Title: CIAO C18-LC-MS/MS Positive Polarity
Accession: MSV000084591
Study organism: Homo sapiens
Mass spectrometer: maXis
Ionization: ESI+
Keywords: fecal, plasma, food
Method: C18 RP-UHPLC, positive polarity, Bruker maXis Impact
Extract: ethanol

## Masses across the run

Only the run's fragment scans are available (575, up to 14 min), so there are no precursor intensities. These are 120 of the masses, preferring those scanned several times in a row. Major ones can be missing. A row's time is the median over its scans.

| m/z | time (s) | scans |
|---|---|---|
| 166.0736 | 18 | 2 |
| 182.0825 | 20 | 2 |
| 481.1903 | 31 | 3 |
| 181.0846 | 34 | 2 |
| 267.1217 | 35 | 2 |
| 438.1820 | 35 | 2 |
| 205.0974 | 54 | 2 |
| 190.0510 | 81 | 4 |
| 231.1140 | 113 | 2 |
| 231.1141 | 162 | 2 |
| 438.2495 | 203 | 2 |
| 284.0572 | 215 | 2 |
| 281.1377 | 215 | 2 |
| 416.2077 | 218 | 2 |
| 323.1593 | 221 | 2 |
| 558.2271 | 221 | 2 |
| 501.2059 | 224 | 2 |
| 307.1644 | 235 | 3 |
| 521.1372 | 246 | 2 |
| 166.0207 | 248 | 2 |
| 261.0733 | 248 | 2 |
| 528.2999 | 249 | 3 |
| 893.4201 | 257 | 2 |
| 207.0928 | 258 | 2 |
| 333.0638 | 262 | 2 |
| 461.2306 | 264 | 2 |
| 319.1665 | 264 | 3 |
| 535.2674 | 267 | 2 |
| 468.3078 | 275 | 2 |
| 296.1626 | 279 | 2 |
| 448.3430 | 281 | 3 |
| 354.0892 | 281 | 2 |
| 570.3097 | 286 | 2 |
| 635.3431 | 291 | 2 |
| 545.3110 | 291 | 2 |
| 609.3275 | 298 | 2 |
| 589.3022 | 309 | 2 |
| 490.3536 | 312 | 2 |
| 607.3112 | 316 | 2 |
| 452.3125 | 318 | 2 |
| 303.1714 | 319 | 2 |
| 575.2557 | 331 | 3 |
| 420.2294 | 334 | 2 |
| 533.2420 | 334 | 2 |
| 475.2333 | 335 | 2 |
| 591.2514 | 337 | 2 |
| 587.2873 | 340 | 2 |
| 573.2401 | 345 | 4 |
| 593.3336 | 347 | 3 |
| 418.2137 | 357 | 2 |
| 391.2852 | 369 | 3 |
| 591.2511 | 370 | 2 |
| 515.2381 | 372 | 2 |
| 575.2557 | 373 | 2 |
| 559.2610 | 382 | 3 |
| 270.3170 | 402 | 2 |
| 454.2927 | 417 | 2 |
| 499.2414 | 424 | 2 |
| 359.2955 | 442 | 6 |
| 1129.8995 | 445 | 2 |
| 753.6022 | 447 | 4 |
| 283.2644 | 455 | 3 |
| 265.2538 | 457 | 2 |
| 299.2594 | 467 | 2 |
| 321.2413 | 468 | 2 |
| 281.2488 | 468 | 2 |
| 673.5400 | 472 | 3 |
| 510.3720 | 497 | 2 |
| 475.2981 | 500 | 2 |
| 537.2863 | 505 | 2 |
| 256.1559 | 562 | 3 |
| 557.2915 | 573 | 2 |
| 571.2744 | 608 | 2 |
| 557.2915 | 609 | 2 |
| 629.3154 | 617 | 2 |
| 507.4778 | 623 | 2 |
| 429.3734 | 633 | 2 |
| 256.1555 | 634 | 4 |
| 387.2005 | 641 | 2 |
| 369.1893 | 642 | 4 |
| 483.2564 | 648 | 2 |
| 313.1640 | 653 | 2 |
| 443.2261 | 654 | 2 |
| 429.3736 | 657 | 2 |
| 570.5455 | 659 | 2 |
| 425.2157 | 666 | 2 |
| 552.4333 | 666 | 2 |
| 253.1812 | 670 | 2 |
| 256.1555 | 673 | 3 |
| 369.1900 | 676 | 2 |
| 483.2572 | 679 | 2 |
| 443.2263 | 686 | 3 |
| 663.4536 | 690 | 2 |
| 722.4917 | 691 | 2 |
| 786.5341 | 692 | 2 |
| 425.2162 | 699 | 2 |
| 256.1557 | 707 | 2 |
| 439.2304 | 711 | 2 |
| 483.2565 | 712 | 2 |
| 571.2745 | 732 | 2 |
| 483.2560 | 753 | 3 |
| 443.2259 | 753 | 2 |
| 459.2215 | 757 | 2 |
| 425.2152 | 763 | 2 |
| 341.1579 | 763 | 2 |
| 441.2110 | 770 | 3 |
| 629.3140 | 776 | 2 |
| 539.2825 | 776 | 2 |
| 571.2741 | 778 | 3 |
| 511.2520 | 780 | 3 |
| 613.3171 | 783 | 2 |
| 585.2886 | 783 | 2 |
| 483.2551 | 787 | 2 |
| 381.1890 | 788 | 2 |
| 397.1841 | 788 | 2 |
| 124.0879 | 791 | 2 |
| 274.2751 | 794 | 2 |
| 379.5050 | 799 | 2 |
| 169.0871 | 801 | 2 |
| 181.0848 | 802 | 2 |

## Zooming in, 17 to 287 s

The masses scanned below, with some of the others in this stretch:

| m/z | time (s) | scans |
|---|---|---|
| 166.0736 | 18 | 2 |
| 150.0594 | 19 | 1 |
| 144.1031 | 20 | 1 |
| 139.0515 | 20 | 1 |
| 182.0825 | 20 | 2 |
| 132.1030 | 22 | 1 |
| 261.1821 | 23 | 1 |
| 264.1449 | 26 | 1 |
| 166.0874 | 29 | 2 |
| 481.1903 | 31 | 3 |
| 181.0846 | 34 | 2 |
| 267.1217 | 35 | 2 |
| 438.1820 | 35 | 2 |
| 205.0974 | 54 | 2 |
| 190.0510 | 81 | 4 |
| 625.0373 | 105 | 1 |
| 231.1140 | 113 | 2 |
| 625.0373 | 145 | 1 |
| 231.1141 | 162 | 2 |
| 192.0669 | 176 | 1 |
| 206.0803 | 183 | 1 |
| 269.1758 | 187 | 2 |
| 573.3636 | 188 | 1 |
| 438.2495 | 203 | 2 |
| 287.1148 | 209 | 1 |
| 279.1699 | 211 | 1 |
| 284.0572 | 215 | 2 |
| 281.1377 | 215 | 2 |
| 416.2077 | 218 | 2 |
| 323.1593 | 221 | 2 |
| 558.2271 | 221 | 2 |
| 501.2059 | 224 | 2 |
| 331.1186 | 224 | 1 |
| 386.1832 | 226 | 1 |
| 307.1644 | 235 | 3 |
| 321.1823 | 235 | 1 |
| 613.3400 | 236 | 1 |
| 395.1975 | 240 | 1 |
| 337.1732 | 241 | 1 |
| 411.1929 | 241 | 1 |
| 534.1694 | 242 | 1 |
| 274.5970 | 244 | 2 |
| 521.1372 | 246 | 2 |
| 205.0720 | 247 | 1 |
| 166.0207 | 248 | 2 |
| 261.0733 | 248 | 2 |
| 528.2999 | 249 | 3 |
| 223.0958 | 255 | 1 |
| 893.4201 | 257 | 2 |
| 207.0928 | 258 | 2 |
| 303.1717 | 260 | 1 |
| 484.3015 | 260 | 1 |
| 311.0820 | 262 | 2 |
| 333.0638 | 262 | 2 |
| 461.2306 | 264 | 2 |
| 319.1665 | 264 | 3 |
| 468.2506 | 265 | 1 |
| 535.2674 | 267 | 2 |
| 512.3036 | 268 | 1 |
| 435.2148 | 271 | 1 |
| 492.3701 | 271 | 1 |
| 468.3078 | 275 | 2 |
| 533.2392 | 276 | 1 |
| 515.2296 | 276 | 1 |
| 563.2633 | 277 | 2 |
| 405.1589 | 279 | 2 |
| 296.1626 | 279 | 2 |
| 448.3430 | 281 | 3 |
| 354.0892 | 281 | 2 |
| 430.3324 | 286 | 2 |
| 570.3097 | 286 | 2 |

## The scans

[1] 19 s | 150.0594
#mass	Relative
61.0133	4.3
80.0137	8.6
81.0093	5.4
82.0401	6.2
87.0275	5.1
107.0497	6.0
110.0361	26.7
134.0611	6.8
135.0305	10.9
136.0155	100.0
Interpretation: Composition C5H12NO2S+; not identified further. This scan alone may not settle the call. Much of the strong signal is not assigned to this ion.

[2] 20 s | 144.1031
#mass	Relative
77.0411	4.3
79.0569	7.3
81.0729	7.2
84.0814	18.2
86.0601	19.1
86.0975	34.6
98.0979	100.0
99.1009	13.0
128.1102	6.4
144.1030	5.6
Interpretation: Composition C7H14NO2+; not identified further. Confidence 1.00.
Peaks:
- 144.1030 = C7H14NO2+ (precursor)
- 98.0979 = C6H12N+ (CH2O2 lost)
- 86.0975 = C5H12N+ (C2H2O2 lost)
- 86.0601 = C4H8NO+ (C3H6O lost)
- 84.0814 = C5H10N+ (C2H4O2 lost)

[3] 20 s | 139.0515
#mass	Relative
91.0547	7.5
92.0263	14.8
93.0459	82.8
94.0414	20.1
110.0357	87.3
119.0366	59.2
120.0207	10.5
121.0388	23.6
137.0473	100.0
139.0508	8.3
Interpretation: Likely Urocanic acid, O=C(O)C=Cc1cnc[nH]1 (C6H6N2O2, [M+H]+).

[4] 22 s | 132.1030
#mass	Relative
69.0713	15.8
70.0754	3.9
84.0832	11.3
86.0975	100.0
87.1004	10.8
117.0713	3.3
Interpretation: Tentatively Leucine, CC(C)CC(N)C(=O)O or a related isomer (C6H13NO2, [M+H]+). Confidence 0.62.
Peaks:
- 86.0975 = C5H12N+ (CH2O2 lost)
- 69.0713 = C5H9+ (CH5NO2 lost)

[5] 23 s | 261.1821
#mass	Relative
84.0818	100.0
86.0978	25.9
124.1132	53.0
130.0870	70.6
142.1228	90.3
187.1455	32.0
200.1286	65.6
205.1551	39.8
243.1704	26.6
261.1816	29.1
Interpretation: Ion C12H25N2O4+, likely [M+H]+ of C12H24N2O4; structure open. Confidence 0.96.
Peaks:
- 261.1816 = C12H25N2O4+ (precursor)
- 205.1551 = C9H21N2O3+ (C3H4O lost)
- 200.1286 = C10H18NO3+ (C2H7NO lost)
- 187.1455 = C9H19N2O2+ (C3H6O2 lost)
- 142.1228 = C8H16NO+ (C4H9NO3 lost)
- 130.0870 = C6H12NO2+ (C6H13NO2 lost)
- 124.1132 = C8H14N+ (C4H11NO4 lost)
- 86.0978 = C5H12N+ (C7H13NO4 lost)
- 84.0818 = C5H10N+ (C7H15NO4 lost)
Possible structures for C12H24N2O4 [M+H]+ (probability):
- 0.14 CCC(=O)NC(CCCCNCC(C)O)C(=O)O (in silico)
- 0.86 none of these

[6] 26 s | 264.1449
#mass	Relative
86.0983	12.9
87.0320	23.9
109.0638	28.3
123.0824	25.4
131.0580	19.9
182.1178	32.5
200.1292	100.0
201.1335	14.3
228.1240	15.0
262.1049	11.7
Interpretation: Ion C11H22NO6+, likely [M+H]+ of C11H21NO6; structure open. Confidence 0.91.
Peaks:
- 228.1240 = C11H18NO4+ (2 H2O lost)
- 200.1292 = C10H18NO3+ (CH2O2 + H2O lost)
- 182.1178 = C10H16NO2+
- 86.0983 = C5H12N+ (C6H10O6 lost)
Possible structures for C11H21NO6 [M+H]+ (probability):
- 0.19 CC(C)CC(NCC(=O)C(O)C(O)CO)C(=O)O
- 0.16 CC(C)CC(NCC1(O)OCC(O)C1O)C(=O)O (in silico)
- 0.65 none of these

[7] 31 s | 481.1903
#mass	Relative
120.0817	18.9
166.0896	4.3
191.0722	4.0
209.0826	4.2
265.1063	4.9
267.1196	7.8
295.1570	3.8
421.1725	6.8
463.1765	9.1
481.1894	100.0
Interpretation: Precursor loses C2H4O2 to 421.1725. By mass alone: 120.0817 C8H10N+. Possible markers: 120.0817 (phenylalanine immonium).

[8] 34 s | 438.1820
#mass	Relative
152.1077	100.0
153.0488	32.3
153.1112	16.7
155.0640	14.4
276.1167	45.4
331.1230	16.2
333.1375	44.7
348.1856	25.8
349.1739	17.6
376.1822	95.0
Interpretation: [M+H]+ of C19H27N5O5S; best candidate, uncertain: CN1CCc2nc(C(=O)NC3CC(C(=O)N(C)C)CCC3NC(=O)C(=O)O)sc2C1. Confidence 0.55.
Peaks:
- 376.1822 = C18H26N5O2S+ (CH2O3 lost)
- 349.1739 = C17H25N4O2S+ (C2H3NO3 lost)
- 333.1375 = C19H17N4O2+
- 155.0640 = C7H11N2S+
- 153.0488 = C7H9N2S+
- 152.1077 = C9H14NO+
Possible structures for C19H27N5O5S [M+H]+ (probability):
- 0.55 CN1CCc2nc(C(=O)NC3CC(C(=O)N(C)C)CCC3NC(=O)C(=O)O)sc2C1
- 0.04 CN1CCc2nc(C(=O)NC3CCC(C(=O)N(C)C)CC3NC(=O)C(=O)O)sc2C1 (in silico)
- 0.41 none of these

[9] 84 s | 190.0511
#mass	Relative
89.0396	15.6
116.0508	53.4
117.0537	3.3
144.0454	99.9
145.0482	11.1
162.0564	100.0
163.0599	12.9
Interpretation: Neutral formula C10H7NO3 ([M+H]+); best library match Kynurenic acid, SMILES O=C(O)c1cc(O)c2ccccc2n1.
Peaks:
- 162.0564 = C9H8NO2+ (CO lost)
- 144.0454 = C9H6NO+ (CH2O2 lost)
- 116.0508 = C8H6N+ (C2H2O3 lost)
- 89.0396 = C7H5+ (C3H3NO3 lost)

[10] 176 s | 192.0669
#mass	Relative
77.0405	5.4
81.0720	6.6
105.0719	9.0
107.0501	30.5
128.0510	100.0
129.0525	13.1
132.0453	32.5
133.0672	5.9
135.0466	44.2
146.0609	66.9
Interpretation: Likely (2-oxo-2,3-dihydro-1H-indol-3-yl)acetic acid, O=C(O)CC1C(O)=Nc2ccccc21 (C10H9NO3, [M+H]+). Confidence 0.84.
Peaks:
- 146.0609 = C9H8NO+ (CH2O2 lost)
- 132.0453 = C8H6NO+ (C2H4O2 lost)
- 128.0510 = C9H6N+ (CH2O2 + H2O lost)
- 107.0501 = C7H7O+ (C3H3NO2 lost)
- 105.0719 = C8H9+ (C2HNO3 lost)
Possible structures for C10H9NO3 [M+H]+ (probability):
- 0.84 (2-oxo-2,3-dihydro-1H-indol-3-yl)acetic acid, O=C(O)CC1C(O)=Nc2ccccc21
- 0.16 none of these

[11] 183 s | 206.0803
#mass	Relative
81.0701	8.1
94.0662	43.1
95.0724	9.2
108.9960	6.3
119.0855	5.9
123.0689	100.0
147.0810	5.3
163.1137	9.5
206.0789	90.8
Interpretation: Tentative formulas, best first: C9H11F3NO+ 0.62; C11H12NO3+ 0.37. Top candidate: [M+H]+ of C9H10F3NO. Under C9H11F3NO+: fragments: 119.0855 C9H11+, 81.0701 C6H9+.

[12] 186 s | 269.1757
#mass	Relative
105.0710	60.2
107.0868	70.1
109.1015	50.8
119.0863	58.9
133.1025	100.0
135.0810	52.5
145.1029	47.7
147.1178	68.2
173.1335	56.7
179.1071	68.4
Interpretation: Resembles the [M+H]+ spectrum of artemisinin (CC1CCC2C(C)C(=O)OC3OC4(C)CCC1C32OO4, m/z 283.1540); the precursor differs by +H2 -O. So [M+H]+ of C15H24O4. Likely change: a carbonyl reduced to CH2. The formula is firmer than the structure.
Peaks:
- 179.1071 = C11H15O2+ (C4H10O2 lost)
- 173.1335 = C13H17+
- 147.1178 = C11H15+ (C4H10O4 lost)
- 145.1029 = C11H13+
- 135.0810 = C9H11O+ (C6H14O3 lost)
- 133.1025 = C10H13+ (C5H12O4 lost)
- 119.0863 = C9H11+ (C6H14O4 lost)
- 109.1015 = C8H13+ (C7H12O4 lost)
- 107.0868 = C8H11+ (C7H14O4 lost)
- 105.0710 = C8H9+ (C7H16O4 lost)

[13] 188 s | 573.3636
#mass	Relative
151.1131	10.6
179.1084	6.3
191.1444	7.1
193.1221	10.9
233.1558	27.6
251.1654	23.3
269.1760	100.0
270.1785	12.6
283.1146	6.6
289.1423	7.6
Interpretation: Composition C30H53O10+; not identified further. Confidence 0.95.
Peaks:
- 283.1146 = C21H15O+
- 269.1760 = C15H25O4+
- 251.1654 = C15H23O3+
- 233.1558 = C15H21O2+
- 191.1444 = C13H19O+
- 179.1084 = C11H15O2+
- 151.1131 = C10H15O+

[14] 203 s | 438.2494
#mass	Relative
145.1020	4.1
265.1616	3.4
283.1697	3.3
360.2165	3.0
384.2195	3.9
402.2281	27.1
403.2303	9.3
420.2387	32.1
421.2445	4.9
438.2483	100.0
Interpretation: Tentative formulas, best first: C21H37NNaO7+ 0.32. Precursor loses 2 H2O to 402.2281, 3 H2O to 384.2195. By mass alone: 145.1020 C11H13+.

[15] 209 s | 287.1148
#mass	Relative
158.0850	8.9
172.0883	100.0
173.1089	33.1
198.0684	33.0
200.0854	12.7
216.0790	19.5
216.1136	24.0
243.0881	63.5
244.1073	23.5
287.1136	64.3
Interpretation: Tentative formulas, best first: C14H15N4O3+ 0.67. Top candidate: [M+H]+ of C14H14N4O3. Under C14H15N4O3+: fragments: 243.0881 C12H11N4O2+, 216.1136 C12H14N3O+, 216.0790 C11H10N3O2+, 198.0684 C11H8N3O+, 173.1089 C11H13N2+, 172.0883 C10H10N3+.

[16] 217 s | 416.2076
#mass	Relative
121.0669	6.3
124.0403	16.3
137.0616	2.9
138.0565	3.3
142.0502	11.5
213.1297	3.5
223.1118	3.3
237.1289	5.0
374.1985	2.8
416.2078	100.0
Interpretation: Ion C23H30NO6+, likely [M+H]+ of C23H29NO6; structure open. Confidence 0.84.
Peaks:
- 416.2078 = C23H30NO6+ (precursor)
- 374.1985 = C21H28NO5+ (C2H2O lost)
- 237.1289 = C17H17O+ (C6H13NO5 lost)
- 213.1297 = C15H17O+
- 142.0502 = C6H8NO3+
- 138.0565 = C7H8NO2+
- 124.0403 = C6H6NO2+
- 121.0669 = C8H9O+
Possible structures for C23H29NO6 [M+H]+ (probability):
- 0.45 CC1=NC2(C(=O)CO)C(CC3C4CC(O)C5=CC(=O)C=CC5(C)C4C(O)CC32C)O1
- 0.03 CC1=NC2(C(=O)CO)C(CC3C4C(O)CC5=CC(=O)C=CC5(C)C4C(O)CC32C)O1 (in silico)
- 0.52 none of these

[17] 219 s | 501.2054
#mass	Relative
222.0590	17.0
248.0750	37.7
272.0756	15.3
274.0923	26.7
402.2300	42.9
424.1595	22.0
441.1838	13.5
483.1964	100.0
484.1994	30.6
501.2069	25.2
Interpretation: Precursor loses H2O to 483.1964.

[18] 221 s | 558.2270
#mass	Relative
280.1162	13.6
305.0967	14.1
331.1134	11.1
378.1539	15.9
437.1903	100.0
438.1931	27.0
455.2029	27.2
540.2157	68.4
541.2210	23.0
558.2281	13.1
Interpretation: Tentative formulas, best first: C31H32N3O7+ 0.10.

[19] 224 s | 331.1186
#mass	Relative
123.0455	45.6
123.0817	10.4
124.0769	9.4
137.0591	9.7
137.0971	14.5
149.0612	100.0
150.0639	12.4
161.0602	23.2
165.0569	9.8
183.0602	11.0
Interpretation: Ion C18H19O6+, likely [M+H]+ of C18H18O6; structure open. Confidence 0.78.
Peaks:
- 165.0569 = C9H9O3+ (C9H10O3 lost)
- 161.0602 = C10H9O2+ (C8H10O4 lost)
- 149.0612 = C9H9O2+ (C9H10O4 lost)
- 137.0971 = C9H13O+ (C9H6O5 lost)

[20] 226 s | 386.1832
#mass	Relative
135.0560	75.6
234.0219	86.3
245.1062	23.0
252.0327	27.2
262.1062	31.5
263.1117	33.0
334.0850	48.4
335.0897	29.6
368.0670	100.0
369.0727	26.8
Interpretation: Unknown.

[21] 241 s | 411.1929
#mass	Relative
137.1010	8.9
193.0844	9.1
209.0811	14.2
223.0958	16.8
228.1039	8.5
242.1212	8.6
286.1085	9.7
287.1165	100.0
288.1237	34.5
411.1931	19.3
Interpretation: Best ion formula, uncertain: C23H27N2O5+. Confidence 0.54.
Peaks:
- 411.1931 = C23H27N2O5+ (precursor)
- 288.1237 = C16H18NO4+ (C7H9NO lost)
- 287.1165 = C16H17NO4+•
- 286.1085 = C16H16NO4+ (C7H11NO lost)
- 242.1212 = C15H16NO2+ (C8H11NO3 lost)
- 228.1039 = C14H14NO2+ (C9H13NO3 lost)
- 193.0844 = C6H13N2O5+

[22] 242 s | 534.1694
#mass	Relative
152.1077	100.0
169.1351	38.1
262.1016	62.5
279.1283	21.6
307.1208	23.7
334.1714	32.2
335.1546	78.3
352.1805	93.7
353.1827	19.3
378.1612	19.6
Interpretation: Unassigned.

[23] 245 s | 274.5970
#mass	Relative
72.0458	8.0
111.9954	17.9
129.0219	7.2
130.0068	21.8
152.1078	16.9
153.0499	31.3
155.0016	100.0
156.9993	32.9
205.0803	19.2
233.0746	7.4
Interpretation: By mass alone: 72.0458 C3H6NO+.

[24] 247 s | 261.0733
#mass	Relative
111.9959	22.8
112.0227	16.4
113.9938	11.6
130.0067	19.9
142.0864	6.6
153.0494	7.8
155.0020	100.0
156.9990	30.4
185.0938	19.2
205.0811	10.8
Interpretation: No annotation.

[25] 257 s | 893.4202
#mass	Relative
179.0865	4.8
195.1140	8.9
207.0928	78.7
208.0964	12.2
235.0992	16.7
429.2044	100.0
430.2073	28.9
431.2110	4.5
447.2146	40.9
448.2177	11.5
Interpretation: Best ion formula, uncertain: C48H53N12O6+. This ion alone may not settle the call. Confidence 0.74.
Peaks:
- 207.0928 = C14H11N2+
- 195.1140 = C10H15N2O2+
- 179.0865 = C14H11+

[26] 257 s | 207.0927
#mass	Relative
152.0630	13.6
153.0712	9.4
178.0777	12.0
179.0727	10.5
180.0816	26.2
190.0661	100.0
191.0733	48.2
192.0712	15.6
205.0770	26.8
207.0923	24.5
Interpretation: Composition C14H11N2+; not identified further. Confidence 1.00.
Peaks:
- 207.0923 = C14H11N2+ (precursor)
- 191.0733 = C14H9N+•
- 190.0661 = C14H8N+ (NH3 lost)
- 180.0816 = C13H10N+ (HCN lost)
- 153.0712 = C12H9+ (C2H2N2 lost)
- 152.0630 = C12H8+•

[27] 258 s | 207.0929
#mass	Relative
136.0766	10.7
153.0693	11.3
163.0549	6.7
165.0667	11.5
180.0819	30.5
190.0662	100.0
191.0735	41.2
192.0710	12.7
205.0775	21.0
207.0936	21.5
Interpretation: Composition C14H11N2+; not identified further. Confidence 1.00.
Peaks:
- 207.0936 = C14H11N2+ (precursor)
- 191.0735 = C14H9N+•
- 190.0662 = C14H8N+ (NH3 lost)
- 180.0819 = C13H10N+ (HCN lost)
- 163.0549 = C13H7+ (CH4N2 lost)

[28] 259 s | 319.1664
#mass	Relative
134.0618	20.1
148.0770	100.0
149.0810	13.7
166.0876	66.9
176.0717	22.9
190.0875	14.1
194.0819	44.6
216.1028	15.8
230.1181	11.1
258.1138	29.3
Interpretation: Ion C17H23N2O4+, likely [M+H]+ of C17H22N2O4; structure open. Confidence 0.85.
Peaks:
- 258.1138 = C15H16NO3+ (C2H7NO lost)
- 230.1181 = C14H16NO2+ (C3H7NO2 lost)
- 216.1028 = C13H14NO2+ (C4H9NO2 lost)
- 194.0819 = C10H12NO3+ (C7H11NO lost)
- 190.0875 = C11H12NO2+ (C6H11NO2 lost)
- 176.0717 = C10H10NO2+ (C7H13NO2 lost)
- 166.0876 = C9H12NO2+ (C8H11NO2 lost)
- 148.0770 = C9H10NO+ (C8H13NO3 lost)
- 134.0618 = C8H8NO+ (C9H15NO3 lost)

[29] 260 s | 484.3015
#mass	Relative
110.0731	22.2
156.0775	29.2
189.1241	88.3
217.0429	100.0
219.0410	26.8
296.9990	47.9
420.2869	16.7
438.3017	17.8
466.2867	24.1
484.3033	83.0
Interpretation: Precursor loses CH2O2 + H2O to 420.2869. By mass alone: 156.0775 C6H10N3O2+.

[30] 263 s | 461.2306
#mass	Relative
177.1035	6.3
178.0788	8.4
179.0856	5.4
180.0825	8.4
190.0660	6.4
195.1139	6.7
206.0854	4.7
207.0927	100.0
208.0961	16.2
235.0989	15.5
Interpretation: Ion C25H29N6O3+, likely [M+H]+ of C25H28N6O3; structure open. Confidence 0.99.
Peaks:
- 235.0989 = C14H11N4+
- 207.0927 = C14H11N2+
- 195.1139 = C10H15N2O2+
- 190.0660 = C14H8N+
- 180.0825 = C13H10N+
- 177.1035 = C10H13N2O+

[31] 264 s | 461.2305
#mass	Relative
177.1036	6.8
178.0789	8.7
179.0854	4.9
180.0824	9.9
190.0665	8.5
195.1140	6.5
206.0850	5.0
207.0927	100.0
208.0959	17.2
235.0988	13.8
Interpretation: Composition C25H29N6O3+; not identified further. Confidence 0.99.
Peaks:
- 235.0988 = C14H11N4+
- 207.0927 = C14H11N2+
- 195.1140 = C10H15N2O2+
- 190.0665 = C14H8N+
- 180.0824 = C13H10N+
- 177.1036 = C10H13N2O+

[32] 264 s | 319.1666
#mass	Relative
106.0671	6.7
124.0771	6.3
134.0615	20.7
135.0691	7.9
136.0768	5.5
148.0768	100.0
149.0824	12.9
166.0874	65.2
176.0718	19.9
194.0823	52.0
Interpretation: Ion C17H23N2O4+, likely [M+H]+ of C17H22N2O4; structure open. Confidence 0.88.
Peaks:
- 194.0823 = C10H12NO3+ (C7H11NO lost)
- 176.0718 = C10H10NO2+ (C7H13NO2 lost)
- 166.0874 = C9H12NO2+ (C8H11NO2 lost)
- 148.0768 = C9H10NO+ (C8H13NO3 lost)
- 136.0768 = C8H10NO+ (C9H13NO3 lost)
- 134.0615 = C8H8NO+ (C9H15NO3 lost)
- 124.0771 = C7H10NO+ (C10H13NO3 lost)
- 106.0671 = C7H8N+

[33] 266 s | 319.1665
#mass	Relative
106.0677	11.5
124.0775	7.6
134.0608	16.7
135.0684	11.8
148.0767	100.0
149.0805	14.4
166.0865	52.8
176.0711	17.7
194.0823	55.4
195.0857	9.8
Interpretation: Ion C17H23N2O4+, likely [M+H]+ of C17H22N2O4; structure open. Confidence 0.86.
Peaks:
- 194.0823 = C10H12NO3+ (C7H11NO lost)
- 176.0711 = C10H10NO2+ (C7H13NO2 lost)
- 166.0865 = C9H12NO2+ (C8H11NO2 lost)
- 148.0767 = C9H10NO+ (C8H13NO3 lost)
- 135.0684 = C8H9NO+•
- 134.0608 = C8H8NO+ (C9H15NO3 lost)
- 124.0775 = C7H10NO+ (C10H13NO3 lost)

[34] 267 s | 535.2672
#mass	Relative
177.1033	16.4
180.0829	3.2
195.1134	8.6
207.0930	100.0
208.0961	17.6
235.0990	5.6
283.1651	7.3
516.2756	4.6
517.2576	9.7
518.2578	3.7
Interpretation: Tentative formulas, best first: C27H39N2O9+ 0.38.

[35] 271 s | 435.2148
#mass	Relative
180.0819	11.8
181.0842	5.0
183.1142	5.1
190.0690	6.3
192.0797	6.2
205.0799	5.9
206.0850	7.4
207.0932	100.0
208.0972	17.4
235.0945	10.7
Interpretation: Ion C23H27N6O3+, likely [M+H]+ of C23H26N6O3; structure open. Confidence 0.92.
Peaks:
- 235.0945 = C9H11N6O2+
- 207.0932 = C14H11N2+
- 183.1142 = C9H15N2O2+
- 180.0819 = C13H10N+

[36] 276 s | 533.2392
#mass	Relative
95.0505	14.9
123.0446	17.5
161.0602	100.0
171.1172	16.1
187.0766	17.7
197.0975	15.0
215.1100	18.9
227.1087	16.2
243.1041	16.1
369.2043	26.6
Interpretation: Ion C28H37O10+, likely [M+H]+ of C28H36O10; structure open. Confidence 0.91.
Peaks:
- 243.1041 = C15H15O3+
- 227.1087 = C15H15O2+
- 215.1100 = C14H15O2+
- 197.0975 = C14H13O+
- 187.0766 = C12H11O2+
- 171.1172 = C13H15+
- 161.0602 = C10H9O2+
- 95.0505 = C6H7O+
Possible structures for C28H36O10 [M+H]+ (probability):
- 0.28 Nomilinic acid, CC(=O)OC(CC(=O)O)C1(C)C(C(C)(C)O)CC(=O)C2(C)C1CCC1(C)C(c3ccoc3)OC(=O)C3OC312
- 0.06 CC(=O)OC(C)(C)C1C(=O)CC2(C)C(CCC3(C)C(c4ccoc4)OC(=O)C4OC432)C1(C)C(O)CC(=O)O
- 0.05 CC(=O)OC1CC2C(C)(C)OC(=O)CC(O)C2(C)C2C(O)CC3(C)C(c4ccoc4)OC(=O)C4OC43C12C
- 0.61 none of these

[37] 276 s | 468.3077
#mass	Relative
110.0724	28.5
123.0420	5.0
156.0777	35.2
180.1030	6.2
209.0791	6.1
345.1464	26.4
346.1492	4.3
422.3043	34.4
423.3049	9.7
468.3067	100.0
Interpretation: Ion C24H42N3O6+, likely [M+H]+ of C24H41N3O6; structure open. Confidence 0.89.
Peaks:
- 468.3067 = C24H42N3O6+ (precursor)
- 422.3043 = C23H40N3O4+ (CH2O2 lost)
- 180.1030 = C10H14NO2+
- 156.0777 = C6H10N3O2+
- 110.0724 = C5H8N3+

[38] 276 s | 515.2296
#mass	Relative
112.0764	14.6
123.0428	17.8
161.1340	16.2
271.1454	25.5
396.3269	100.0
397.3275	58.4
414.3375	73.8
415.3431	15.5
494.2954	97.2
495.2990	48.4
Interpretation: Composition C28H35O9+; not identified further. This ion alone may not settle the call. Much of the strong signal is not assigned to this ion.

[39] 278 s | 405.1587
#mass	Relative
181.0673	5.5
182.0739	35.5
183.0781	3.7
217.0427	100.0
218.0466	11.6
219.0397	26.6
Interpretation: Ion C21H26ClN2O4+, likely [M+H]+ of C21H25ClN2O4; structure open. Confidence 0.98.
Peaks:
- 182.0739 = C10H13ClN+
- 181.0673 = C13H9O+
Possible structures for C21H25ClN2O4 [M+H]+ (probability):
- 0.14 O=C(O)COCCN1CCN(C(c2ccc(Cl)cc2)c2cccc(O)c2)CC1 (in silico)
- 0.08 O=C(O)COCCN1CCN(C(c2ccccc2)c2ccc(Cl)c(O)c2)CC1 (in silico)
- 0.78 none of these

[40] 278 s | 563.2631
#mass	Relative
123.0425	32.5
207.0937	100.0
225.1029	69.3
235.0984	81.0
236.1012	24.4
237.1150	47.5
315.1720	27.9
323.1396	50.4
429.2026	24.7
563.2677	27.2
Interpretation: Ion C29H35N6O6+, likely [M+H]+ of C29H34N6O6; structure open. Confidence 0.73.
Peaks:
- 563.2677 = C29H35N6O6+ (precursor)
- 429.2026 = C23H29N2O6+ (C6H6N4 lost)
- 315.1720 = C18H23N2O3+
- 207.0937 = C14H11N2+
Possible structures for C29H34N6O6 [M+H]+ (probability):
- 0.08 CCCc1nc(C(C)(C)O)c(C(=O)OC(C)OC(=O)OCC)n1Cc1ccc(-c2ccccc2-c2nn[nH]n2)cc1
- 0.04 CCCc1nc(C(C)(C)O)c(C(=O)OCOC(=O)OC(C)C)n1Cc1ccc(-c2ccccc2-c2nn[nH]n2)cc1
- 0.88 none of these

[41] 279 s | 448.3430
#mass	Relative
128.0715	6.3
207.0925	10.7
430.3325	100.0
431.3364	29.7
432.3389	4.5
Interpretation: Composition C27H46NO4+; not identified further. Confidence 1.00.
Peaks:
- 430.3325 = C27H44NO3+ (H2O lost)
- 128.0715 = C6H10NO2+

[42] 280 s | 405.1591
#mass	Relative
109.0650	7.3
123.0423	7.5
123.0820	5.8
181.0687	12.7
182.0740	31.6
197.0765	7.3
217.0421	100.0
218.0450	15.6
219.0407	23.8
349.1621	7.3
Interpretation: Ion C21H26ClN2O4+, likely [M+H]+ of C21H25ClN2O4; structure open. Confidence 0.93.
Peaks:
- 219.0407 = C10H7N2O4+ (C11H19Cl lost)
- 182.0740 = C10H13ClN+
- 109.0650 = C7H9O+
Possible structures for C21H25ClN2O4 [M+H]+ (probability):
- 0.14 O=C(O)COCCN1CCN(C(c2ccc(Cl)cc2)c2cccc(O)c2)CC1 (in silico)
- 0.08 O=C(O)COCCN1CCN(C(c2ccccc2)c2ccc(Cl)c(O)c2)CC1 (in silico)
- 0.78 none of these

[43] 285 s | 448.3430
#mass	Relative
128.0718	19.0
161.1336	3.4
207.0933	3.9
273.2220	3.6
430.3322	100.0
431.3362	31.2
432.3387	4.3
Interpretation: Composition C27H46NO4+; not identified further. Confidence 1.00.
Peaks:
- 430.3322 = C27H44NO3+ (H2O lost)
- 128.0718 = C6H10NO2+

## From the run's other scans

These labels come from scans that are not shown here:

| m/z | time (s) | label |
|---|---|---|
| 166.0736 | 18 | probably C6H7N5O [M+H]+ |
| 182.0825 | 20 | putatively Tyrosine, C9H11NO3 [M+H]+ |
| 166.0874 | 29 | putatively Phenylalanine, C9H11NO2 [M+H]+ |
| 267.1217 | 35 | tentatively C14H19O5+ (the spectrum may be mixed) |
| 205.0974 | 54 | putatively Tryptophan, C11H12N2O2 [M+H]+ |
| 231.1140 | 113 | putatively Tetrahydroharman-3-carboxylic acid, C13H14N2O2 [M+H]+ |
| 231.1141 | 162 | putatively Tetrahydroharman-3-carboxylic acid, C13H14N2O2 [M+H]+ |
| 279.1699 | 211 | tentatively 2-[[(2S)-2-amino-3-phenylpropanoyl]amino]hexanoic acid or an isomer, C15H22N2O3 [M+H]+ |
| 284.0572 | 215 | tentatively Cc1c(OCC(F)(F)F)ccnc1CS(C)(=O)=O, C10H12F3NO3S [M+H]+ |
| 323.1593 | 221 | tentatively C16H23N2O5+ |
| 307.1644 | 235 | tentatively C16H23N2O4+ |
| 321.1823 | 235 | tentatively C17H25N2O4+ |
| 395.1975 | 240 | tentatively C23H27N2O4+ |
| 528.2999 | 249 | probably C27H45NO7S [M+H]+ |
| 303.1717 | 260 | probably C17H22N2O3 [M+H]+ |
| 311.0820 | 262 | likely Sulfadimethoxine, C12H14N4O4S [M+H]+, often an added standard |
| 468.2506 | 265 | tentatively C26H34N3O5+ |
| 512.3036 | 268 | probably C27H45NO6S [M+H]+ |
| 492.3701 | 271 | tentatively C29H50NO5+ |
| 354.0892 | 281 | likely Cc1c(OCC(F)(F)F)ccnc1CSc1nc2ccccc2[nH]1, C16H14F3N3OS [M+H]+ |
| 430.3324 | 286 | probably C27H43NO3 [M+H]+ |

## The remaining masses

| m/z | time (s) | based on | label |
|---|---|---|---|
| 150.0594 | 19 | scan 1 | probably C5H12NO2S+ (the spectrum may be mixed) |
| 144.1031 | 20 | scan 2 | C7H14NO2+ |
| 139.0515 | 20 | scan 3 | likely Urocanic acid, C6H6N2O2 [M+H]+ |
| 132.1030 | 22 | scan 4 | tentatively Leucine or an isomer, C6H13NO2 [M+H]+ |
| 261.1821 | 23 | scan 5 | probably C12H24N2O4 [M+H]+ |
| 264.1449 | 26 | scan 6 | probably C11H21NO6 [M+H]+ |
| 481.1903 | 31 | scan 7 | unlabelled |
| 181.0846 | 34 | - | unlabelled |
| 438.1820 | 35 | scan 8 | tentatively CN1CCc2nc(C(=O)NC3CC(C(=O)N(C)C)CCC3NC(=O)C(=O)O)sc2C1, C19H27N5O5S [M+H]+ |
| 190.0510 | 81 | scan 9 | putatively Kynurenic acid, C10H7NO3 [M+H]+ |
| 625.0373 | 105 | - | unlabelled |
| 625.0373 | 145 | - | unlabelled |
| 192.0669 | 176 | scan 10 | likely (2-oxo-2,3-dihydro-1H-indol-3-yl)acetic acid, C10H9NO3 [M+H]+ |
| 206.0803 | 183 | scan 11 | unlabelled |
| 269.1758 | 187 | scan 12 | probably C15H24O4 [M+H]+ |
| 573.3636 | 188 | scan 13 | C30H53O10+ |
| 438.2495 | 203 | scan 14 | unlabelled |
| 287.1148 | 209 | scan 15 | unlabelled |
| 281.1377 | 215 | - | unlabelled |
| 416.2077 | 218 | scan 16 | probably C23H29NO6 [M+H]+ |
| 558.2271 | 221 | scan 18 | unlabelled |
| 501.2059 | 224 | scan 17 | unlabelled |
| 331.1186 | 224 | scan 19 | probably C18H18O6 [M+H]+ |
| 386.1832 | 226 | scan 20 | unlabelled |
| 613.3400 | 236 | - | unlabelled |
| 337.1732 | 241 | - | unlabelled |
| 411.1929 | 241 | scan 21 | tentatively C23H27N2O5+ |
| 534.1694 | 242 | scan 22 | unlabelled |
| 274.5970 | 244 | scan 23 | unlabelled |
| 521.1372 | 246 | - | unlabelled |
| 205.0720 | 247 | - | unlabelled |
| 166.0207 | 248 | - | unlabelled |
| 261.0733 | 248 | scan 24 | unlabelled |
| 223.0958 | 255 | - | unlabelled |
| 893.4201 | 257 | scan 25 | tentatively C48H53N12O6+ |
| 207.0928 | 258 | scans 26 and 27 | C14H11N2+ |
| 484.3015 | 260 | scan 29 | unlabelled |
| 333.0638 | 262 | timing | probably [M+Na]+ of the molecule that gives 311.0820 (likely Sulfadimethoxine), often an added standard |
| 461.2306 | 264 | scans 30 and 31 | probably C25H28N6O3 [M+H]+ |
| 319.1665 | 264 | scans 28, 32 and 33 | probably C17H22N2O4 [M+H]+ |
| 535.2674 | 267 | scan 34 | unlabelled |
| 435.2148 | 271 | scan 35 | probably C23H26N6O3 [M+H]+ |
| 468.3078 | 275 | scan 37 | probably C24H41N3O6 [M+H]+ |
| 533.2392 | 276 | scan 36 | probably C28H36O10 [M+H]+ |
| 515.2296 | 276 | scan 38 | probably C28H35O9+ (the spectrum may be mixed) |
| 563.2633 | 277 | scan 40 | probably C29H34N6O6 [M+H]+ |
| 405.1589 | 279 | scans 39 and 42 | probably C21H25ClN2O4 [M+H]+ |
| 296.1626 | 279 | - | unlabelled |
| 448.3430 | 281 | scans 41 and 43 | C27H46NO4+ |
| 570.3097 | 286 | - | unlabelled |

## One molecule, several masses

- At 262 s, 2 masses probably come from one molecule, likely Sulfadimethoxine (C12H14N4O4S), often an added standard: 311.0820 [M+H]+ and 333.0638 [M+Na]+.